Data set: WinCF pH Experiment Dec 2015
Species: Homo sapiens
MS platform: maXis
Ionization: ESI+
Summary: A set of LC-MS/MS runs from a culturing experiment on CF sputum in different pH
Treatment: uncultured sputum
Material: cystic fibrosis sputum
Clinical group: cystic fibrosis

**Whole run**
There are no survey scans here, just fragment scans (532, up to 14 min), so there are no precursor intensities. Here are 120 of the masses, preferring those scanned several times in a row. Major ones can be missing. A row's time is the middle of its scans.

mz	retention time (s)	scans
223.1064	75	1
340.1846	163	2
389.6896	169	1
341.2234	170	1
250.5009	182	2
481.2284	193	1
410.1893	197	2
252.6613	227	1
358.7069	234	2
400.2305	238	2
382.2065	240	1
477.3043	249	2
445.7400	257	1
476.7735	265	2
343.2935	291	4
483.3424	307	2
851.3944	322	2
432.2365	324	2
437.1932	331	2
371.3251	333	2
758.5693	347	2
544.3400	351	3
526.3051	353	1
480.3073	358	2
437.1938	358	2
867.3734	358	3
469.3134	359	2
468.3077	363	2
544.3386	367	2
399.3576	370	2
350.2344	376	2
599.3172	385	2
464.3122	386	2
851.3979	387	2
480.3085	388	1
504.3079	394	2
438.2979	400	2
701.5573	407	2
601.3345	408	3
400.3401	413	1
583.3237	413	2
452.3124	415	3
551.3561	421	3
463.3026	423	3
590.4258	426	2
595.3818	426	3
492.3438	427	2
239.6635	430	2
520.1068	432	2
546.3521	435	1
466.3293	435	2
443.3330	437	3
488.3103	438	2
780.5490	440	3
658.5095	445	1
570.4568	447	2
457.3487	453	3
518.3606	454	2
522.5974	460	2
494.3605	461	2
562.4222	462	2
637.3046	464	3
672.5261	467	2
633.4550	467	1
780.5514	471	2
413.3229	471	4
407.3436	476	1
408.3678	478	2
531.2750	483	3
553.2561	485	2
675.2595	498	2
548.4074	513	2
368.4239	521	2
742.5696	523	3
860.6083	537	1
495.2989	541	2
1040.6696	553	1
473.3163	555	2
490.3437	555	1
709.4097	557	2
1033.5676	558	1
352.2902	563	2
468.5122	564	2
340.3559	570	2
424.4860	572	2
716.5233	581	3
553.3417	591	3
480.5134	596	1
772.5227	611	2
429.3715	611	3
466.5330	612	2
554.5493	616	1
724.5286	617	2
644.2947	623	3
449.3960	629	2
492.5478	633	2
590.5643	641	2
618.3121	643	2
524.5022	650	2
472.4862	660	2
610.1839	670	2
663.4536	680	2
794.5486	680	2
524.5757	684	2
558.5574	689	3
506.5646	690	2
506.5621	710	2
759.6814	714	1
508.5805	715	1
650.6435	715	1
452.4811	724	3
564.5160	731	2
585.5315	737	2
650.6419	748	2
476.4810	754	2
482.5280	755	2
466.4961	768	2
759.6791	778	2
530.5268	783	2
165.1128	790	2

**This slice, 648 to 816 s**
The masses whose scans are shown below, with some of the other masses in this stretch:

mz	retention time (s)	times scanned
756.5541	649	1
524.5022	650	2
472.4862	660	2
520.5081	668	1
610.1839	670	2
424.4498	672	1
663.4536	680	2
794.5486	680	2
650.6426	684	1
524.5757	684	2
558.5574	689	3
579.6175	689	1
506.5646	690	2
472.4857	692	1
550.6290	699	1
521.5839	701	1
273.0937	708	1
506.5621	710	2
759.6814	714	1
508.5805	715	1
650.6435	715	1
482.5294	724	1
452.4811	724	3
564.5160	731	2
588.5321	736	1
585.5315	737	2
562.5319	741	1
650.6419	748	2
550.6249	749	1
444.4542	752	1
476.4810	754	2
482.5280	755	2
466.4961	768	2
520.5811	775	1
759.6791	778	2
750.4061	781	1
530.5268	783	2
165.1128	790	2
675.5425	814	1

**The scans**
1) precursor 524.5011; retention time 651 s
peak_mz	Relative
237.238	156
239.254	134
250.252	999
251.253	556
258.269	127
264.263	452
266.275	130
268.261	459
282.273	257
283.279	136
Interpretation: Assigned ions: 268.261 C17H34NO+, 250.252 C17H32N+. A weak lead: Cer 33:1;O2, C33H65NO3, [M+H]+. Much of the strong signal is not assigned to this ion.

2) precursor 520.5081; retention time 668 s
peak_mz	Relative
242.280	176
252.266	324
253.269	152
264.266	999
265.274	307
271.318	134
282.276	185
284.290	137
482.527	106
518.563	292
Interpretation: Fragment formulas: 264.266 C18H34N+, 252.266 C17H34N+. Level 3: Cer 18:1;O2/16:0 | C34H67NO3 | [M+H-H2O]+. Double-bond positions are not determined.

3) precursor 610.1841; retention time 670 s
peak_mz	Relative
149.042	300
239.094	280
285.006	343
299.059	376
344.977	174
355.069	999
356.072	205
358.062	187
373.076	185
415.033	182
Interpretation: Reads as siloxane background ion. A better scan would help confirm this. Estimated probability 0.79.

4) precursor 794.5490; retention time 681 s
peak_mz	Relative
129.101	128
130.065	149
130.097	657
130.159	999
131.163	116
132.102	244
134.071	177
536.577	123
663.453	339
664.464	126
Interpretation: Fragments with one fitting formula: 130.159 C8H20N+, 130.065 C9H8N+.

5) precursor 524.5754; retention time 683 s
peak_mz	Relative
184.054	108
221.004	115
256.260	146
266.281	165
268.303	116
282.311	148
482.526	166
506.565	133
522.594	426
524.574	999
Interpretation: Neutral losses: H2O to 506.565. Tentative composition C35H74NO+. A better scan would help confirm this.

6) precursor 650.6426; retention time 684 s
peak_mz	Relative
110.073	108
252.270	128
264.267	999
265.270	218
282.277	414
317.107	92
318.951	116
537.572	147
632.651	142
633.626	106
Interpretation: Fragments: 282.277 C18H36NO+, 264.267 C18H34N+. Cer 18:1;O2/24:0, C42H83NO3, [M+H]+; ceramide by its class-specific fragments.

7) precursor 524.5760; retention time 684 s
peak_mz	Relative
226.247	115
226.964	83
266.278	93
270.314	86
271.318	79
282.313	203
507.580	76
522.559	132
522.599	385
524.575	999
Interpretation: Tentative composition C35H74NO+. A better scan would help confirm this.

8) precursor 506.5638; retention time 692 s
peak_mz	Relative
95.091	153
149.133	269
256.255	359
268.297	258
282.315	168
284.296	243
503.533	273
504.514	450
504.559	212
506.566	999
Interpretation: Fragments with one fitting formula: 149.133 C11H17+.

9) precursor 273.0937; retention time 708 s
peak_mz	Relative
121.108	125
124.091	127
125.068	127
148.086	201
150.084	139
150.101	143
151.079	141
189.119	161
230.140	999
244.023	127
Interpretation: Unknown.

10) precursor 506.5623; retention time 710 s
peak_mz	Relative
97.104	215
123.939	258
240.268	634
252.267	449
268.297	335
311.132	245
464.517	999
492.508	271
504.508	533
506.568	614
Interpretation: Neutral losses: C3H6 to 464.517. Assigned ions: 464.517 C32H66N+, 252.267 C17H34N+, 240.268 C16H34N+. Tentative composition C35H72N+. Much of the strong signal is not assigned to this ion.

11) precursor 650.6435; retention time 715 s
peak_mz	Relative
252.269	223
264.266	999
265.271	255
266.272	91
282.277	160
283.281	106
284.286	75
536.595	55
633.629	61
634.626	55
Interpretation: Fragment formulas: 282.277 C18H36NO+, 264.266 C18H34N+, 252.269 C17H34N+. [M+H]+ of Cer 18:1;O2/24:0, C42H83NO3 (rule-based lipid annotation). Double-bond positions are not determined.

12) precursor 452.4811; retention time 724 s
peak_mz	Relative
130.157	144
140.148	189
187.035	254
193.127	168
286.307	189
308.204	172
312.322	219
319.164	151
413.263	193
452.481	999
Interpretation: Tentative composition C30H62NO+. A better scan would help confirm this. Much of the strong signal is not assigned to this ion.

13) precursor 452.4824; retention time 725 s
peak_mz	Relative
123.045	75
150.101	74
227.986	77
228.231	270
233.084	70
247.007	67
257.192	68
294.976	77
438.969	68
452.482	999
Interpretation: Tentative composition C30H62NO+. A better scan would help confirm this.

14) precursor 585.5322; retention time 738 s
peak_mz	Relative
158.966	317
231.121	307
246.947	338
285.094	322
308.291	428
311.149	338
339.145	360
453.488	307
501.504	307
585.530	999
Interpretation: Tentative composition C38H69N2O2+. A better scan would help confirm this. Much of the strong signal is not assigned to this ion.

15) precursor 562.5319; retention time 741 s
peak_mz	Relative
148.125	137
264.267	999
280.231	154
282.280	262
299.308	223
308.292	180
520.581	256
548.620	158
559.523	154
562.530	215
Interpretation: Tentative composition C40H68N+. Much of the strong signal is not assigned to this ion.

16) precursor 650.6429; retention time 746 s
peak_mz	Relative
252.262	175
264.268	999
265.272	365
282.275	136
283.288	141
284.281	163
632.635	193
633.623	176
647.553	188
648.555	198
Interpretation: Neutral losses: H2O to 632.635. Assigned product ions: 632.635 C42H82NO2+, 264.268 C18H34N+. Likely formula C42H83NO3 ([M+H]+, ion C42H84NO3+). Much of the strong signal is not assigned to this ion.

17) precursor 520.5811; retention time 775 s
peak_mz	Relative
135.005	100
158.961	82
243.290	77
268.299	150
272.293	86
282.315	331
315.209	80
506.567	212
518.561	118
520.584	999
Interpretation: Candidate ion formulas, none certain: C36H74N+, score 0.18.

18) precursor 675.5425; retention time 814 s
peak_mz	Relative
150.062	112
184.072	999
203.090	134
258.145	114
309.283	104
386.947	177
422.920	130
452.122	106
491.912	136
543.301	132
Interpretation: sphingomyelin; SM 32:1;O2; C37H75N2O6P; [M+H]+.

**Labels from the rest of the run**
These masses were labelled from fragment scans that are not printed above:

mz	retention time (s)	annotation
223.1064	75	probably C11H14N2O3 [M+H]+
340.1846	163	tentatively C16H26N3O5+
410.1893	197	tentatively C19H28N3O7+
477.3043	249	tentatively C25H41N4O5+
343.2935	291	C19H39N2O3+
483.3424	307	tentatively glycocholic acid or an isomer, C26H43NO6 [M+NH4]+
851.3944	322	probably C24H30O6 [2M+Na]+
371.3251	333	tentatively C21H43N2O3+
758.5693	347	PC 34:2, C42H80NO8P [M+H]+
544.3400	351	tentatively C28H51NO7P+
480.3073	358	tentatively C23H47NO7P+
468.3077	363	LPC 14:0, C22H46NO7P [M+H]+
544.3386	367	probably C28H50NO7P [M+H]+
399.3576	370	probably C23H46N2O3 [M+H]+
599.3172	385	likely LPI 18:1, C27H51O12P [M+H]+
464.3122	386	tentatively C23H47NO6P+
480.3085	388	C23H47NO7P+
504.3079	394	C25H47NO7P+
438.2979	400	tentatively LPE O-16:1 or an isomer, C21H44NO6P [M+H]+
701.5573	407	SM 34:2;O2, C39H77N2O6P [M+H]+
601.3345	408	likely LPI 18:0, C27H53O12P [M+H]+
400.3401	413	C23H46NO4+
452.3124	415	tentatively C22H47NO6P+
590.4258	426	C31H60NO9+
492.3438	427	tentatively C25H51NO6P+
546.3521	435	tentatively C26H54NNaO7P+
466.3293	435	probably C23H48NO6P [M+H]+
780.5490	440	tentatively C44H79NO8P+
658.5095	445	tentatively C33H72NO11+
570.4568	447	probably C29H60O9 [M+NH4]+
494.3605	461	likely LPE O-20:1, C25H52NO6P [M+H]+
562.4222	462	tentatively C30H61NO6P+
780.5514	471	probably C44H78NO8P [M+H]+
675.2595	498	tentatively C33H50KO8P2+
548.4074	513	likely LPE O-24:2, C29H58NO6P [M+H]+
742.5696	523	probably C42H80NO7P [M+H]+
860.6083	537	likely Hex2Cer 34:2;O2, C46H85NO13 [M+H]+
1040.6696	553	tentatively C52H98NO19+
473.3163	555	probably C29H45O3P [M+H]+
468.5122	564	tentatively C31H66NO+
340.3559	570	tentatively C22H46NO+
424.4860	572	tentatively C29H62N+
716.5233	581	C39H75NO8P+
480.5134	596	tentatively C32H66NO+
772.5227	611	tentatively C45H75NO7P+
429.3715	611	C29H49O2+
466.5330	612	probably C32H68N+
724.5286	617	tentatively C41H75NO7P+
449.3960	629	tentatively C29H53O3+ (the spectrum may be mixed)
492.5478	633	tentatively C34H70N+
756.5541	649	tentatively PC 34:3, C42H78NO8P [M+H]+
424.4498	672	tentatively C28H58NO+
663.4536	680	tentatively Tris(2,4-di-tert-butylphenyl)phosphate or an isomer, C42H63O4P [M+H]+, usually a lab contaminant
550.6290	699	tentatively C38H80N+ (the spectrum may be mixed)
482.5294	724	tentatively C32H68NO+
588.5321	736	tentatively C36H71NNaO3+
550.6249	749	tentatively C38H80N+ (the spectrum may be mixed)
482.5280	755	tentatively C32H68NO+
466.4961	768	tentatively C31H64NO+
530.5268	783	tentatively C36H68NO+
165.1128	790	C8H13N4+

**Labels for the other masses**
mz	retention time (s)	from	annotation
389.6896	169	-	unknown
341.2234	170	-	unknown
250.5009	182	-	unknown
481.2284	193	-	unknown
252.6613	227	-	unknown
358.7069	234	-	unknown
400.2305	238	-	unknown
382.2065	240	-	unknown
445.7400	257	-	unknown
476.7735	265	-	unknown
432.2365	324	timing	probably [M+NH4]+ of the molecule that gives 851.3944 (C24H30O6)
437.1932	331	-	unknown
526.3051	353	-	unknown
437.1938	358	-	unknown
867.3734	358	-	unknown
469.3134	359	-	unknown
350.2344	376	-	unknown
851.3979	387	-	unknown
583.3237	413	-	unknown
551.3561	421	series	likely an ethoxylated polymer, in a series 44.026 Da apart in neutral mass
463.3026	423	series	likely an ethoxylated polymer, in a series 44.026 Da apart in neutral mass
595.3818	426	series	likely an ethoxylated polymer, in a series 44.026 Da apart in neutral mass
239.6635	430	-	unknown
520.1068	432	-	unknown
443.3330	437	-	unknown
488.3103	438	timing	probably [M+Na]+ of the molecule that gives 466.3293 (C23H48NO6P)
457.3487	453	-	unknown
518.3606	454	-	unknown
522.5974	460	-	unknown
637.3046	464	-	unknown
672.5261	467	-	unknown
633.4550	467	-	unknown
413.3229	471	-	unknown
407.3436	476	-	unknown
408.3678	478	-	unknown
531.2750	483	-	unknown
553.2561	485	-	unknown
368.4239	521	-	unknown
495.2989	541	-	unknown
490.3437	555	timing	probably [M+NH4]+ of the molecule that gives 473.3163 (C29H45O3P)
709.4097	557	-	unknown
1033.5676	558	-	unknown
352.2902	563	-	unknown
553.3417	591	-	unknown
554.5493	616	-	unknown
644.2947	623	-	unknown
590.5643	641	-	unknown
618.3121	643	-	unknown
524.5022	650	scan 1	tentatively Cer 33:1;O2, C33H65NO3 [M+H]+ (the spectrum may be mixed)
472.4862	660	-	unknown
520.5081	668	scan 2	Cer 18:1;O2/16:0, C34H67NO3 [M+H-H2O]+
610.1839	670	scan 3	probably a siloxane background ion
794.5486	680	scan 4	unknown
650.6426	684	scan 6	Cer 18:1;O2/24:0, C42H83NO3 [M+H]+
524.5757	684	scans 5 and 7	tentatively C35H74NO+
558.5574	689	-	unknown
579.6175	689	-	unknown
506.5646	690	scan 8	unknown
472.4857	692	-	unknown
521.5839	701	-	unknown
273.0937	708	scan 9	unknown
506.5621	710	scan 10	tentatively C35H72N+ (the spectrum may be mixed)
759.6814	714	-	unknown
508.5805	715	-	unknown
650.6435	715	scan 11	Cer 18:1;O2/24:0, C42H83NO3 [M+H]+
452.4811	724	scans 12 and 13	tentatively C30H62NO+ (the spectrum may be mixed)
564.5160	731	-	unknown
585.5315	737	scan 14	tentatively C38H69N2O2+ (the spectrum may be mixed)
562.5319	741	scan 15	tentatively C40H68N+ (the spectrum may be mixed)
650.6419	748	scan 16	probably C42H83NO3 [M+H]+ (the spectrum may be mixed)
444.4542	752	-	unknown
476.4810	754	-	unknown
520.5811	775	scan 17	unknown
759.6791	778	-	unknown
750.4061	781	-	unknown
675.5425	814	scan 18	SM 32:1;O2, C37H75N2O6P [M+H]+

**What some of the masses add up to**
- At 322 s, 2 masses probably come from one molecule, C24H30O6: 851.3944 [2M+Na]+ and 432.2365 [M+NH4]+.
- At 435 s, 2 masses probably come from one molecule, C23H48NO6P: 466.3293 [M+H]+ and 488.3103 [M+Na]+.
- At 555 s, 2 masses probably come from one molecule, C29H45O3P: 473.3163 [M+H]+ and 490.3437 [M+NH4]+.